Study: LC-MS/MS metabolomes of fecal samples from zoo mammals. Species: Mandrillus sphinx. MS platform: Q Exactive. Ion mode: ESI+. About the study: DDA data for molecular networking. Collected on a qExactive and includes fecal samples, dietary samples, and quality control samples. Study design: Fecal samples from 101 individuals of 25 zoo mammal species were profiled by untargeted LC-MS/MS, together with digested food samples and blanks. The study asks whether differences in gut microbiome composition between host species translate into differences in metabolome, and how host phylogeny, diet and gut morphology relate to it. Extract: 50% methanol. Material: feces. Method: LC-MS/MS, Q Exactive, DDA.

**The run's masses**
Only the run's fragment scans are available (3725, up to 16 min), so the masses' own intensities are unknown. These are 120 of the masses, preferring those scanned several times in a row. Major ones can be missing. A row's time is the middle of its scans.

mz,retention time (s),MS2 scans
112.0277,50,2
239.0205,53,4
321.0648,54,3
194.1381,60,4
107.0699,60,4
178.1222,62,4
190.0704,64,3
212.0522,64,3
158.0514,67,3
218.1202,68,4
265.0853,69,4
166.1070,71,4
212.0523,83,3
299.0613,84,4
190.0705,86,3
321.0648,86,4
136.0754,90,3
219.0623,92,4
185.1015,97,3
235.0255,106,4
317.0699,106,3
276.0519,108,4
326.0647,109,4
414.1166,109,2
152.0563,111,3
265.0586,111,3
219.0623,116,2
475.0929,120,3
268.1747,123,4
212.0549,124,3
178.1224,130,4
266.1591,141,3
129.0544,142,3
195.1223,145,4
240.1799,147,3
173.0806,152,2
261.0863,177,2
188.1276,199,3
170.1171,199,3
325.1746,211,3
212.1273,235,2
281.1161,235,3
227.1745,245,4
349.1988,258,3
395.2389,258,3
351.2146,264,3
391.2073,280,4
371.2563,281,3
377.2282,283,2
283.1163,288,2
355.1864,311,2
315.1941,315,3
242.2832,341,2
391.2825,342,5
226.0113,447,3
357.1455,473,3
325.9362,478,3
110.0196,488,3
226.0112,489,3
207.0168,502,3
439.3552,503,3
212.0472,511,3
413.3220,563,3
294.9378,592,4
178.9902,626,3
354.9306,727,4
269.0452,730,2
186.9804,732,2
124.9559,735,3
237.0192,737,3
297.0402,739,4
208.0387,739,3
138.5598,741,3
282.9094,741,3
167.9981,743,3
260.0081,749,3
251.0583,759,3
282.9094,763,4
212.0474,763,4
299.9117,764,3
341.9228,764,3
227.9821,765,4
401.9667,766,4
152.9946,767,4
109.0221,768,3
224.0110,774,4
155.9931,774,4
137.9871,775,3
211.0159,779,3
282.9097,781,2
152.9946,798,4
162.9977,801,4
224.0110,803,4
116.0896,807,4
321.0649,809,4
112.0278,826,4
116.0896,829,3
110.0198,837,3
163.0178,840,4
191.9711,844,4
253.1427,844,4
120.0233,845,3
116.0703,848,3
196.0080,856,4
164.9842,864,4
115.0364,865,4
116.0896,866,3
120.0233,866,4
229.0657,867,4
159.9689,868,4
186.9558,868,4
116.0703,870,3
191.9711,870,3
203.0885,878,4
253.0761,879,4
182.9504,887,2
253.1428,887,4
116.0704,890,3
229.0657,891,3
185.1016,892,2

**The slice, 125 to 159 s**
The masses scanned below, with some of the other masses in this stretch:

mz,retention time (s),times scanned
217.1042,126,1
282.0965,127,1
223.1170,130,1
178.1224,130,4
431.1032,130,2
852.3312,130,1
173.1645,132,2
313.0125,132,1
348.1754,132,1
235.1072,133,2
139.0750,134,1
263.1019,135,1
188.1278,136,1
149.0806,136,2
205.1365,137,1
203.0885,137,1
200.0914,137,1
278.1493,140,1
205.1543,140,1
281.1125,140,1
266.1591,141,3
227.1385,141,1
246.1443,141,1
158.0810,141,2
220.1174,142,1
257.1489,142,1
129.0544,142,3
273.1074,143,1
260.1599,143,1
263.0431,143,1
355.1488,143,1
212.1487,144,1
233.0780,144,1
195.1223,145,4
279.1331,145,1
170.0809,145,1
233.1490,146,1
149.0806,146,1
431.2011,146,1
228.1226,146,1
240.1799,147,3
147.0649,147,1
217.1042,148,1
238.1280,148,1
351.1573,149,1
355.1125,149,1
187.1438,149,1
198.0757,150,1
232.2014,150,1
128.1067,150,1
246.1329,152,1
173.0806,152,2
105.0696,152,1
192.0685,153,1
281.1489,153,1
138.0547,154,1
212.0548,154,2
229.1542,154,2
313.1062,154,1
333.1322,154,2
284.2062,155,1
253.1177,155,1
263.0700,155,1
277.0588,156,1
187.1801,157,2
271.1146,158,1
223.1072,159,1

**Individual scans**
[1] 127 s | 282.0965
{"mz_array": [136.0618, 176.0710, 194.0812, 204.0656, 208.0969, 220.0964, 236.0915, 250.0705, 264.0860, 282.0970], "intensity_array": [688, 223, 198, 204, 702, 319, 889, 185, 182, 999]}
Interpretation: C13H16NO6+; most likely C13H15NO6 as [M+H]+. No structure assigned.
Chance of each structure for C13H15NO6 [M+H]+: 0.06 O=C(O)CCc1cc(O)c2n(c1=O)C(C(=O)O)CCC2 | 0.03 4-(5-methoxy-5-oxopentyl)pyridine-2,6-dicarboxylic acid, COC(=O)CCCCc1cc(C(=O)O)nc(C(=O)O)c1 | 0.03 CCC1(O)C(=O)OCc2c1cc(C(=O)OC)n(C)c2=O | 0.88 none of these
Assigned peaks: m/z 282.0970 precursor | m/z 264.0860 C13H14NO5+ (H2O lost) | m/z 250.0705 C12H12NO5+ (CH4O lost) | m/z 236.0915 C12H14NO4+ (CH2O2 lost) | m/z 220.0964 C12H14NO3+ (CH2O3 lost) | m/z 208.0969 C11H14NO3+ (C2H2O3 lost) | m/z 204.0656 C11H10NO3+ (C2H6O3 lost) | m/z 194.0812 C10H12NO3+ (C3H4O3 lost) | m/z 176.0710 C10H10NO2+

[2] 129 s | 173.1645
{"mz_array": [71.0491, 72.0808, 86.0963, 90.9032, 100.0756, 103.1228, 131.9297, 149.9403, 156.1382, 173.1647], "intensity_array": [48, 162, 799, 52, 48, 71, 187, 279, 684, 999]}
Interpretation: C9H21N2O+; most likely C9H20N2O as [M+H]+. No structure assigned. Likely class: Carboximidic acids and derivatives.
Chance of each structure for C9H20N2O [M+H]+: 0.11 N-(5-aminopentyl)butanamide, CCCC(=O)NCCCCCN (in silico) | 0.05 N-(5-aminopentyl)-2-methylpropanamide, CC(C)C(=O)NCCCCCN | 0.84 none of these
Assigned peaks: m/z 173.1647 precursor | m/z 156.1382 C9H18NO+ (NH3 lost) | m/z 103.1228 C5H15N2+ (C4H6O lost) | m/z 100.0756 C5H10NO+ (C4H11N lost) | m/z 86.0963 C5H12N+ (C4H9NO lost) | m/z 72.0808 C4H10N+ | m/z 71.0491 C4H7O+

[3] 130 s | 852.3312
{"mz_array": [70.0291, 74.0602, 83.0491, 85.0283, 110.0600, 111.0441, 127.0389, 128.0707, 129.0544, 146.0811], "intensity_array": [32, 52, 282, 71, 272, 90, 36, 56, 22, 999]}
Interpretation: Small ions: 146.0811 C6H12NO3+, 128.0707 C6H10NO2+, 111.0441 C6H7O2+, 110.0600 C6H8NO+, 85.0283 C4H5O2+, 83.0491 C5H7O+, 74.0602 C3H8NO+.

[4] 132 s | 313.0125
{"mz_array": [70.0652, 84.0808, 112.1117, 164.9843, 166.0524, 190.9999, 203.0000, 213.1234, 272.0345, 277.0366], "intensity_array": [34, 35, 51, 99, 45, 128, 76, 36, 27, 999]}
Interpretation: Ranked ion formulas (unconfirmed): C13H11Cl2N2O3+, score 0.15. Mass differences fit HCl to 277.0366. Small ions: 112.1117 C7H14N+.

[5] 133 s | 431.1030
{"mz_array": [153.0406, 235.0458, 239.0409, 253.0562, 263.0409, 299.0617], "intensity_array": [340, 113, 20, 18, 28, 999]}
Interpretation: Likely siloxane background ion.

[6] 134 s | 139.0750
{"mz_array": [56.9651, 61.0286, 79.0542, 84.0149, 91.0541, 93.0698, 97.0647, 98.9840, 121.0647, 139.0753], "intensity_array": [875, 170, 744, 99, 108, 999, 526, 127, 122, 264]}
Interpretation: Composition C8H11O2+; not identified further.
Assigned peaks: m/z 139.0753 precursor | m/z 121.0647 C8H9O+ (H2O lost) | m/z 97.0647 C6H9O+ (C2H2O lost) | m/z 93.0698 C7H9+ (CH2O2 lost) | m/z 91.0541 C7H7+ (CH4O2 lost) | m/z 79.0542 C6H7+ (C2H4O2 lost) | m/z 61.0286 C2H5O2+ (C6H6 lost)

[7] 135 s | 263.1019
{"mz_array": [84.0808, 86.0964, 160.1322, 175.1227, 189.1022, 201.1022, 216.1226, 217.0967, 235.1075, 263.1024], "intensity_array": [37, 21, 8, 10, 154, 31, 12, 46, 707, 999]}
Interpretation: Composition C13H15N2O4+; not identified further.
Assigned peaks: m/z 263.1024 precursor | m/z 235.1075 C12H15N2O3+ (CO lost) | m/z 217.0967 C12H13N2O2+ (CH2O2 lost) | m/z 201.1022 C12H13N2O+ (CH2O3 lost) | m/z 189.1022 C11H13N2O+ (C2H2O3 lost) | m/z 84.0808 C5H10N+

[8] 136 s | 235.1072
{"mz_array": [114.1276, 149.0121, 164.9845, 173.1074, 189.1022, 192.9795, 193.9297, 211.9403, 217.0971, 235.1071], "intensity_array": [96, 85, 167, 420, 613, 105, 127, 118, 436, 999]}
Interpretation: C12H15N2O3+; most likely C12H14N2O3 as [M+H]+. No structure assigned.
Assigned peaks: m/z 235.1071 precursor | m/z 217.0971 C12H13N2O2+ (H2O lost) | m/z 189.1022 C11H13N2O+ (CH2O2 lost) | m/z 173.1074 C11H13N2+ (CH2O3 lost)

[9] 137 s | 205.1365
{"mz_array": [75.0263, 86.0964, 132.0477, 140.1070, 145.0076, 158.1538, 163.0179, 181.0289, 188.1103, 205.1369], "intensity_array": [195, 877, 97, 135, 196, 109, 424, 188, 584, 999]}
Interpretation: C9H21N2OS+; most likely C9H20N2OS as [M+H]+. No structure assigned. Likely class: Carboximidic acids and derivatives.
Chance of each structure for C9H20N2OS [M+H]+: 0.20 CSCCC(=O)NCCCCCN (in silico) | 0.05 N-(5-aminopentyl)-2-ethylsulfanylacetamide, CCSCC(=O)NCCCCCN | 0.75 none of these
Assigned peaks: m/z 205.1369 precursor | m/z 188.1103 C9H18NOS+ (NH3 lost) | m/z 158.1538 C9H20NO+ (HNS lost) | m/z 140.1070 C8H14NO+ | m/z 132.0477 C5H10NOS+ (C4H11N lost) | m/z 86.0964 C5H12N+ | m/z 75.0263 C3H7S+

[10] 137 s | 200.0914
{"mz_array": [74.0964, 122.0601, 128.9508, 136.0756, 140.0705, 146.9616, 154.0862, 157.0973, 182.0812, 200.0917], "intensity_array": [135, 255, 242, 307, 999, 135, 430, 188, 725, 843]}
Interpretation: Composition C9H14NO4+; not identified further.
Assigned peaks: m/z 200.0917 precursor | m/z 182.0812 C9H12NO3+ (H2O lost) | m/z 154.0862 C8H12NO2+ (CH2O2 lost) | m/z 140.0705 C7H10NO2+ (C2H4O2 lost) | m/z 136.0756 C8H10NO+ (CH2O2 + H2O lost) | m/z 122.0601 C7H8NO+ (C2H6O3 lost)

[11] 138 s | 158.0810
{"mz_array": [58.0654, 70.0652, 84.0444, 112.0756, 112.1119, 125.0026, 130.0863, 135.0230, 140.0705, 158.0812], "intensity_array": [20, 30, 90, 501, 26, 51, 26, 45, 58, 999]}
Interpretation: Composition C7H12NO3+; not identified further. Likely class: Carboxylic acids and derivatives.
Chance of each structure: 0.10 2-(ethylamino)pentanedioic acid, CCNC(CCC(=O)O)C(=O)O as [M+H-H2O]+ | 0.06 1-ethyl-5-oxopyrrolidine-2-carboxylic acid, CCN1C(=O)CCC1C(=O)O as [M+H]+ | 0.84 none of these
Assigned peaks: m/z 158.0812 precursor | m/z 140.0705 C7H10NO2+ (H2O lost) | m/z 130.0863 C6H12NO2+ (CO lost) | m/z 112.0756 C6H10NO+ (CH2O2 lost) | m/z 84.0444 C4H6NO+ (C3H6O2 lost) | m/z 70.0652 C4H8N+ (C3H4O3 lost)

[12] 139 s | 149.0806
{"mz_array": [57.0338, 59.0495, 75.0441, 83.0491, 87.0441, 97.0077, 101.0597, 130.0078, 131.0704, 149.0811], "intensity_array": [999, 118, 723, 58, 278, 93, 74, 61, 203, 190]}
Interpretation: Composition C6H13O4+; not identified further.
Assigned peaks: m/z 149.0811 precursor | m/z 131.0704 C6H11O3+ (H2O lost) | m/z 101.0597 C5H9O2+ (CH4O2 lost) | m/z 87.0441 C4H7O2+ (C2H6O2 lost) | m/z 83.0491 C5H7O+ | m/z 75.0441 C3H7O2+ (C3H6O2 lost) | m/z 59.0495 C3H7O+ (C3H6O3 lost) | m/z 57.0338 C3H5O+ (C3H8O3 lost)

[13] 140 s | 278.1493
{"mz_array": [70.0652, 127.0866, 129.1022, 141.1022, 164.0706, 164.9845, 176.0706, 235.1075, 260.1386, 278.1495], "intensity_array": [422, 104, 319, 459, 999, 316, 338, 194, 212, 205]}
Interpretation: C14H20N3O3+; most likely C14H19N3O3 as [M+H]+. No structure assigned.
Assigned peaks: m/z 278.1495 precursor | m/z 260.1386 C14H18N3O2+ (H2O lost) | m/z 235.1075 C12H15N2O3+ (C2H5N lost) | m/z 176.0706 C10H10NO2+ | m/z 164.0706 C9H10NO2+ | m/z 141.1022 C7H13N2O+ | m/z 129.1022 C6H13N2O+ | m/z 127.0866 C6H11N2O+ | m/z 70.0652 C4H8N+

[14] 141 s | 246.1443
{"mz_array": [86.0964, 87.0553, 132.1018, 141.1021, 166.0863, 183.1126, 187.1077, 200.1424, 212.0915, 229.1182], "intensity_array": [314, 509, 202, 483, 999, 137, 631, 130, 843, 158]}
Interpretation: C10H20N3O4+; most likely C10H19N3O4 as [M+H]+. No structure assigned. Likely class: Carboxylic acids and derivatives.
Chance of each structure for C10H19N3O4 [M+H]+: 0.18 Asparaginyl-Isoleucine, CCC(C)C(NC(=O)C(N)CC(N)=O)C(=O)O | 0.04 Asn-Leu, CC(C)CC(NC(=O)C(N)CC(N)=O)C(=O)O | 0.78 none of these
Assigned peaks: m/z 229.1182 C10H17N2O4+ (NH3 lost) | m/z 187.1077 C8H15N2O3+ (C2H5NO lost) | m/z 183.1126 C9H15N2O2+ (CH5NO2 lost) | m/z 166.0863 C9H12NO2+ | m/z 141.1021 C7H13N2O+ | m/z 132.1018 C6H14NO2+ | m/z 87.0553 C3H7N2O+ | m/z 86.0964 C5H12N+

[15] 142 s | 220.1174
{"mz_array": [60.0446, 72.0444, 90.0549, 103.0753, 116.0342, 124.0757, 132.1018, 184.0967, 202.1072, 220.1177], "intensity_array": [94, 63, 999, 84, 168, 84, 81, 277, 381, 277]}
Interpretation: C9H17NO5, seen as [M+H]+. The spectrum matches pantothenic acid, CC(C)(CO)C(O)C(=O)NCCC(=O)O (MSI level 2). Belongs to Organooxygen compounds.
Assigned peaks: m/z 220.1177 precursor | m/z 202.1072 C9H16NO4+ (H2O lost) | m/z 184.0967 C9H14NO3+ (2 H2O lost) | m/z 124.0757 C7H10NO+ | m/z 116.0342 C4H6NO3+ from *C(=O)NCCC(=O)O | m/z 103.0753 C5H11O2+ from *C(O)C(C)(C)CO | m/z 90.0549 C3H8NO2+ | m/z 72.0444 C3H6NO+

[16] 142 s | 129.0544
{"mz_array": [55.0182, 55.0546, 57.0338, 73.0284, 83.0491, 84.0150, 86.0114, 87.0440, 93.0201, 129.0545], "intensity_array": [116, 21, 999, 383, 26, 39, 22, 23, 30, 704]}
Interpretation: Composition C6H9O3+; not identified further.
Assigned peaks: m/z 129.0545 precursor | m/z 73.0284 C3H5O2+ (C3H4O lost) | m/z 57.0338 C3H5O+ (C3H4O2 lost) | m/z 55.0182 C3H3O+ (C3H6O2 lost)

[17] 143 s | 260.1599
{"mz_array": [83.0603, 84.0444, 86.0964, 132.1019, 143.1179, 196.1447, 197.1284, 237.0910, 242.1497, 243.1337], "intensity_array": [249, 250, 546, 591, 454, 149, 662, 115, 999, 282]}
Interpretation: C11H22N3O4+; most likely C11H21N3O4 as [M+H]+. No structure assigned. Likely class: Carboxylic acids and derivatives.
Chance of each structure for C11H21N3O4 [M+H]+: 0.10 Gln-Ile, CCC(C)C(NC(=O)C(N)CCC(N)=O)C(=O)O | 0.06 Gln-Leu, CC(C)CC(NC(=O)C(N)CCC(N)=O)C(=O)O | 0.84 none of these
Assigned peaks: m/z 243.1337 C11H19N2O4+ (NH3 lost) | m/z 242.1497 C11H20N3O3+ (H2O lost) | m/z 197.1284 C10H17N2O2+ (CH5NO2 lost) | m/z 196.1447 C10H18N3O+ (CH2O2 + H2O lost) | m/z 143.1179 C7H15N2O+ | m/z 132.1019 C6H14NO2+ | m/z 86.0964 C5H12N+ | m/z 84.0444 C4H6NO+ | m/z 83.0603 C4H7N2+

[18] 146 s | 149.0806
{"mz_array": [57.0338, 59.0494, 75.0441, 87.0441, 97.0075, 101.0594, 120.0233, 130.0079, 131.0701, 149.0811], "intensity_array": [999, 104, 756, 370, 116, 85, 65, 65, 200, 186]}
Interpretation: Composition C6H13O4+; not identified further.
Assigned peaks: m/z 149.0811 precursor | m/z 131.0701 C6H11O3+ (H2O lost) | m/z 101.0594 C5H9O2+ (CH4O2 lost) | m/z 87.0441 C4H7O2+ (C2H6O2 lost) | m/z 75.0441 C3H7O2+ (C3H6O2 lost) | m/z 59.0494 C3H7O+ (C3H6O3 lost) | m/z 57.0338 C3H5O+ (C3H8O3 lost)

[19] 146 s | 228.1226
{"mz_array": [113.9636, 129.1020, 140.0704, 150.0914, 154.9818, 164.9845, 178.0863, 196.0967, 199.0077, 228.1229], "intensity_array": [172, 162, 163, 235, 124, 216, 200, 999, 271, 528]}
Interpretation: C11H18NO4+; most likely C11H17NO4 as [M+H]+. No structure assigned. Likely class: Carboxylic acids and derivatives. A better scan would help confirm this.
Assigned peaks: m/z 228.1229 precursor | m/z 196.0967 C10H14NO3+ (CH4O lost) | m/z 178.0863 C10H12NO2+ | m/z 150.0914 C9H12NO+ (C2H6O3 lost) | m/z 140.0704 C7H10NO2+ (C4H8O2 lost)

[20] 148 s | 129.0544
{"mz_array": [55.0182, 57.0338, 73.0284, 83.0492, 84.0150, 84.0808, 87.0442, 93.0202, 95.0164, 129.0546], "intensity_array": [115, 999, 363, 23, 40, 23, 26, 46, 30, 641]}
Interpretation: Composition C6H9O3+; not identified further.
Assigned peaks: m/z 129.0546 precursor | m/z 73.0284 C3H5O2+ (C3H4O lost) | m/z 57.0338 C3H5O+ (C3H4O2 lost) | m/z 55.0182 C3H3O+ (C3H6O2 lost)

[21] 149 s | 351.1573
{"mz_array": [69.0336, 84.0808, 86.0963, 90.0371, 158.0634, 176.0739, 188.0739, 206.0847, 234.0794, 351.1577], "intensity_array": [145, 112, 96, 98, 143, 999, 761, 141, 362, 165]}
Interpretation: C14H27N2O6S+; most likely C14H26N2O6S as [M+H]+. No structure assigned. Likely class: Carboxylic acids and derivatives.
Assigned peaks: m/z 351.1577 precursor | m/z 234.0794 C9H16NO4S+ | m/z 206.0847 C8H16NO3S+ | m/z 188.0739 C8H14NO2S+ | m/z 176.0739 C7H14NO2S+ | m/z 158.0634 C7H12NOS+ | m/z 90.0371 C3H8NS+ | m/z 86.0963 C5H12N+ | m/z 84.0808 C5H10N+ | m/z 69.0336 C4H5O+

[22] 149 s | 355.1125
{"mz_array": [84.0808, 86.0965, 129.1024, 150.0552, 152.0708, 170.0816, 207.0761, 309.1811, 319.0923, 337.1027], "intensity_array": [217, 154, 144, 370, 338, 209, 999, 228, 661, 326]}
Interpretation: Best formula C15H18N2O8 as [M+H]+; not identified further.
Assigned peaks: m/z 337.1027 C15H17N2O7+ (H2O lost) | m/z 319.0923 C15H15N2O6+ (2 H2O lost) | m/z 207.0761 C10H11N2O3+ | m/z 170.0816 C8H12NO3+ | m/z 152.0708 C8H10NO2+ | m/z 150.0552 C8H8NO2+ | m/z 129.1024 C6H13N2O+ | m/z 86.0965 C5H12N+ | m/z 84.0808 C5H10N+

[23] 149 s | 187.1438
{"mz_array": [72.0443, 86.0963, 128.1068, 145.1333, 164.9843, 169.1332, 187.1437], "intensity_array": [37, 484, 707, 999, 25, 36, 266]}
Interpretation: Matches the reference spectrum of N-(5-acetamidopentyl)acetamide. Formula C9H18N2O2, ion [M+H]+, structure C(C)(=O)NCCCCCNC(C)=O. Compound class: Organic acids and derivatives / Carboxylic acids and derivatives.
Assigned peaks: m/z 187.1437 precursor | m/z 169.1332 C9H17N2O+ (H2O lost) | m/z 145.1333 C7H17N2O+ (C2H2O lost) | m/z 128.1068 C7H14NO+ from *CCCCCNC(C)=O | m/z 86.0963 C5H12N+ | m/z 72.0443 C3H6NO+

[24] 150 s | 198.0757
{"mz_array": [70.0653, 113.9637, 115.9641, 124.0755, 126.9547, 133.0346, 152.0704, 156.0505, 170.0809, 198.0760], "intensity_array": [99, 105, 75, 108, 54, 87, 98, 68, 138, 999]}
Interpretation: Likely Succinyl-L-proline, O=C(O)CCC(=O)N1CCCC1C(=O)O (C9H13NO5, [M+H-H2O]+).

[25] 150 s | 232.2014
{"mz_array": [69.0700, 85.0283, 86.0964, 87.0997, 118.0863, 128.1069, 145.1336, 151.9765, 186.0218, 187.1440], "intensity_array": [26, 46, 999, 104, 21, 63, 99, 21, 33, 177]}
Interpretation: Ion formula probably C11H26N3O2+. This spectrum alone may not be enough to confirm it.
Assigned peaks: m/z 187.1440 C9H19N2O2+ (C2H7N lost) | m/z 145.1336 C7H17N2O+ (C4H9NO lost) | m/z 128.1069 C7H14NO+ | m/z 86.0964 C5H12N+ | m/z 85.0283 C4H5O2+

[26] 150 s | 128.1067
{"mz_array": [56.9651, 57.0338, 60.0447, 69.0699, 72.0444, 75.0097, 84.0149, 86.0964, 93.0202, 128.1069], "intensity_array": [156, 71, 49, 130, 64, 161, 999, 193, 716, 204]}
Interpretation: Ion formula probably C7H14NO+. May be an in-source fragment. Much of the strong signal is not assigned to this ion.

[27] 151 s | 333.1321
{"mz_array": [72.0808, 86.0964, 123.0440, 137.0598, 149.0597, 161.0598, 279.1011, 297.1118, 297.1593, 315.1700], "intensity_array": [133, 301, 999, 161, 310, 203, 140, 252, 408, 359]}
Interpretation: Mass differences fit 2 H2O to 297.1118, 3 H2O to 279.1011. Small ions: 137.0598 C8H9O2+, 123.0440 C7H7O2+, 86.0964 C5H12N+, 72.0808 C4H10N+.

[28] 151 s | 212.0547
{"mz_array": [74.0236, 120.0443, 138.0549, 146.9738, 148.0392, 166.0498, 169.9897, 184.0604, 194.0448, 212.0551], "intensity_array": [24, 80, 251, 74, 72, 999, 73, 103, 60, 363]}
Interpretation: Ion formula probably C9H10NO5+.
Chance of each structure for C9H9NO5 [M+H]+: 0.16 Betalamic acid, O=CC=C1C=C(C(=O)O)NC(C(=O)O)C1 | 0.12 O=CC(C(=O)O)=C1C=CNC(C(=O)O)C1 | 0.12 O=C(O)C(=O)C=CC1=CNC(C(=O)O)C1 | 0.60 none of these
Assigned peaks: m/z 212.0551 precursor | m/z 194.0448 C9H8NO4+ (H2O lost) | m/z 184.0604 C8H10NO4+ (CO lost) | m/z 166.0498 C8H8NO3+ (CH2O2 lost) | m/z 148.0392 C8H6NO2+ (CH2O2 + H2O lost) | m/z 138.0549 C7H8NO2+ (C2H2O3 lost) | m/z 120.0443 C7H6NO+ (C2H4O4 lost)

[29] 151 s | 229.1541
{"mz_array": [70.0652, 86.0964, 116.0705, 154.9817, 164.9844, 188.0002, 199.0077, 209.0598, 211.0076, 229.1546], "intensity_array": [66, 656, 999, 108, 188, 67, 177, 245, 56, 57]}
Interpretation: C11H21N2O3+; most likely C11H20N2O3 as [M+H]+. No structure assigned. Likely class: Carboxylic acids and derivatives.
Chance of each structure for C11H20N2O3 [M+H]+: 0.18 Leucylproline, CC(C)CC(N)C(=O)N1CCCC1C(=O)O | 0.12 H-Ile-Pro-OH, CCC(C)C(N)C(=O)N1CCCC1C(=O)O | 0.70 none of these
Assigned peaks: m/z 229.1546 precursor | m/z 116.0705 C5H10NO2+ | m/z 86.0964 C5H12N+ | m/z 70.0652 C4H8N+

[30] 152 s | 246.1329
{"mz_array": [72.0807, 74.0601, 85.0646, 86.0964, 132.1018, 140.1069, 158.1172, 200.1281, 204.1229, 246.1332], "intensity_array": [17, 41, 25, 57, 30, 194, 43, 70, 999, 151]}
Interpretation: C11H20NO5+; most likely C11H19NO5 as [M+H]+. No structure assigned. Likely class: Carboxylic acids and derivatives.
Assigned peaks: m/z 246.1332 precursor | m/z 204.1229 C9H18NO4+ (C2H2O lost) | m/z 200.1281 C10H18NO3+ (CH2O2 lost) | m/z 158.1172 C8H16NO2+ (C3H4O3 lost) | m/z 140.1069 C8H14NO+ | m/z 86.0964 C5H12N+ | m/z 74.0601 C3H8NO+

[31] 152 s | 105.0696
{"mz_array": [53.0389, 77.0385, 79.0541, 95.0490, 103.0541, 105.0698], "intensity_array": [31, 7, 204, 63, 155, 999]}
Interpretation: Composition C8H9+; not identified further.
Assigned peaks: m/z 105.0698 precursor | m/z 79.0541 C6H7+ (C2H2 lost) | m/z 53.0389 C4H5+ (C4H4 lost)

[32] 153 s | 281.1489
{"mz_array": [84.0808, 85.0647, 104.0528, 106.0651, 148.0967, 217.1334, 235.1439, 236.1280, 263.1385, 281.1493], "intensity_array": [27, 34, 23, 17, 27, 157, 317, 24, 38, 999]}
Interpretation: C14H21N2O4+; most likely C14H20N2O4 as [M+H]+. No structure assigned.
Chance of each structure for C14H20N2O4 [M+H]+: 0.09 CCC(C)C(N=Cc1c(CO)cnc(C)c1O)C(=O)O | 0.08 6-amino-2-[[carboxy(phenyl)methyl]amino]hexanoic acid, NCCCCC(NC(C(=O)O)c1ccccc1)C(=O)O | 0.83 none of these
Assigned peaks: m/z 281.1493 precursor | m/z 263.1385 C14H19N2O3+ (H2O lost) | m/z 236.1280 C13H18NO3+ (CH3NO lost) | m/z 235.1439 C13H19N2O2+ (CH2O2 lost) | m/z 217.1334 C13H17N2O+ (CH2O2 + H2O lost) | m/z 148.0967 C6H14NO3+ | m/z 106.0651 C7H8N+ | m/z 85.0647 C5H9O+ | m/z 84.0808 C5H10N+

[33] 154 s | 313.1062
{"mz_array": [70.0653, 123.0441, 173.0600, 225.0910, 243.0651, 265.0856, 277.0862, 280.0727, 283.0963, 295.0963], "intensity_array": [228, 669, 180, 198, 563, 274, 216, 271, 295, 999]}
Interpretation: Precursor ion composition C18H17O5+; no structure assigned.
Assigned peaks: m/z 295.0963 C18H15O4+ (H2O lost) | m/z 283.0963 C17H15O4+ (CH2O lost) | m/z 280.0727 C17H12O4+• | m/z 277.0862 C18H13O3+ (2 H2O lost) | m/z 265.0856 C17H13O3+ (CH4O2 lost) | m/z 243.0651 C14H11O4+ (C4H6O lost) | m/z 225.0910 C15H13O2+ (C3H4O3 lost) | m/z 173.0600 C11H9O2+ | m/z 123.0441 C7H7O2+

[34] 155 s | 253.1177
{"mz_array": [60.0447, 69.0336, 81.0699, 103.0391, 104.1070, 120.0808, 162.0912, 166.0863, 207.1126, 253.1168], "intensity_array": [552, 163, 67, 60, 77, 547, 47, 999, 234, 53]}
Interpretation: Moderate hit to Ser-phe, NC(CO)C(=O)NC(Cc1ccccc1)C(=O)O; C12H16N2O4 as [M+H]+. The formula is firmer than the structure. (Carboxylic acids and derivatives).
Assigned peaks: m/z 253.1168 precursor | m/z 207.1126 C11H15N2O2+ (CH2O2 lost) | m/z 166.0863 C9H12NO2+ (C3H5NO2 lost) | m/z 162.0912 C10H12NO+ (C2H5NO3 lost) | m/z 120.0808 C8H10N+ | m/z 81.0699 C6H9+ | m/z 60.0447 C2H6NO+

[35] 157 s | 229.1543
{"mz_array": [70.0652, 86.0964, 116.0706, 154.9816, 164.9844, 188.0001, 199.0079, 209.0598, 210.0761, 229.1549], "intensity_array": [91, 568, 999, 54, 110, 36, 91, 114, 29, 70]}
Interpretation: C11H21N2O3+; most likely C11H20N2O3 as [M+H]+. No structure assigned. Likely class: Carboxylic acids and derivatives.
Chance of each structure for C11H20N2O3 [M+H]+: 0.18 Leucylproline, CC(C)CC(N)C(=O)N1CCCC1C(=O)O | 0.12 H-Ile-Pro-OH, CCC(C)C(N)C(=O)N1CCCC1C(=O)O | 0.70 none of these
Assigned peaks: m/z 229.1549 precursor | m/z 116.0706 C5H10NO2+ | m/z 86.0964 C5H12N+ | m/z 70.0652 C4H8N+

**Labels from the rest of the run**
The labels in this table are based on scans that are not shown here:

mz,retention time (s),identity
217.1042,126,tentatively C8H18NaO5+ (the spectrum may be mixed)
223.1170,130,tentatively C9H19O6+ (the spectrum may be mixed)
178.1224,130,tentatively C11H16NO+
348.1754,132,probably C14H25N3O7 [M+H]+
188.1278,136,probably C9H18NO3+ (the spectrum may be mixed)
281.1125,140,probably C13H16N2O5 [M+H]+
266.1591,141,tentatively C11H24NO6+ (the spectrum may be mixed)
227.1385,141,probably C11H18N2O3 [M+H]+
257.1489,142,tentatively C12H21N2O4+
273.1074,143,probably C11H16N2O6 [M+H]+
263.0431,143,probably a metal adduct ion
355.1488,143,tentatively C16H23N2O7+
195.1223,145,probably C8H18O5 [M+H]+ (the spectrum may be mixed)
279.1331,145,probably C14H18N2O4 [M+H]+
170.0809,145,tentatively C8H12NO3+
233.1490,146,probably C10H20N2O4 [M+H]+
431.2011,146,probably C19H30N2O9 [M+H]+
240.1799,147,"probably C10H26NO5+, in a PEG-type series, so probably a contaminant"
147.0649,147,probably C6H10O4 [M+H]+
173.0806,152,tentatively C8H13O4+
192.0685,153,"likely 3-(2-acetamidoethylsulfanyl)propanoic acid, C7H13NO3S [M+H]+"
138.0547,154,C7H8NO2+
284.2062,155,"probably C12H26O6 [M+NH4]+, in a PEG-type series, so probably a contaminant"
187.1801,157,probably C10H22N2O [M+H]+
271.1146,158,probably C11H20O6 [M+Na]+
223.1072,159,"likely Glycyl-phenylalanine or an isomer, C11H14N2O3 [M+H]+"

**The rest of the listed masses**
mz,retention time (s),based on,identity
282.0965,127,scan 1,probably C13H15NO6 [M+H]+
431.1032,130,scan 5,probably a siloxane background ion
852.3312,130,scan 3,no label
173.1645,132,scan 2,probably C9H20N2O [M+H]+
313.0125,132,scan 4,no label
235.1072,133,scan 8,probably C12H14N2O3 [M+H]+
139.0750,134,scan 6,C8H11O2+
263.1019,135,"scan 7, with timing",probably [M+H-H2O]+ of the molecule that gives 281.1125 (C13H16N2O5)
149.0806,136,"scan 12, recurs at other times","C6H13O4+ (perhaps background, or a peak's tail)"
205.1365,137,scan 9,probably C9H20N2OS [M+H]+
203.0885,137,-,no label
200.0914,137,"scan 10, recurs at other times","C9H14NO4+ (perhaps background, or a peak's tail)"
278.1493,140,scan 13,probably C14H19N3O3 [M+H]+
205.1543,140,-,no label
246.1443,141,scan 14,probably C10H19N3O4 [M+H]+
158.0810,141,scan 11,C7H12NO3+
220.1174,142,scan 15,"putatively pantothenic acid, C9H17NO5 [M+H]+"
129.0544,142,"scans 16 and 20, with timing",probably [M+H-H2O]+ of the molecule that gives 147.0649 (C6H10O4)
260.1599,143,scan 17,probably C11H21N3O4 [M+H]+
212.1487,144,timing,probably [M+NH4]+ of the molecule that gives 195.1223 (C8H18O5)
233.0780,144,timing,probably [M+K]+ of the molecule that gives 195.1223 (C8H18O5)
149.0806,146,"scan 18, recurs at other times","C6H13O4+ (perhaps background, or a peak's tail)"
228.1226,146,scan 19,probably C11H17NO4 [M+H]+
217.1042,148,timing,probably [M+Na]+ of the molecule that gives 195.1223 (C8H18O5)
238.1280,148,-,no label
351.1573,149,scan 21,probably C14H26N2O6S [M+H]+
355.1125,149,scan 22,probably C15H18N2O8 [M+H]+
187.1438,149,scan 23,"putatively N-(5-acetamidopentyl)acetamide, C9H18N2O2 [M+H]+"
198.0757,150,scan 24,"likely Succinyl-L-proline, C9H13NO5 [M+H-H2O]+"
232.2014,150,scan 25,tentatively C11H26N3O2+
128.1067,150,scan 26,tentatively C7H14NO+ (the spectrum may be mixed)
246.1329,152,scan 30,probably C11H19NO5 [M+H]+
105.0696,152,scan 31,C8H9+
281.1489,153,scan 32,probably C14H20N2O4 [M+H]+
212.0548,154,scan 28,tentatively C9H10NO5+
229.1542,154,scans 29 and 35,probably C11H20N2O3 [M+H]+
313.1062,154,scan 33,C18H17O5+
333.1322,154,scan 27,no label
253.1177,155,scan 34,"tentatively Ser-phe or an isomer, C12H16N2O4 [M+H]+"
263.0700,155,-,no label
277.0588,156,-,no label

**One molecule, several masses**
- At 140 s, 2 masses probably come from one molecule, C13H16N2O5: 281.1125 [M+H]+ and 263.1019 [M+H-H2O]+.
- At 145 s, 4 masses probably come from one molecule, C8H18O5: 195.1223 [M+H]+, 217.1042 [M+Na]+, 212.1487 [M+NH4]+ and 233.0780 [M+K]+.
- At 147 s, 2 masses probably come from one molecule, C6H10O4: 147.0649 [M+H]+ and 129.0544 [M+H-H2O]+.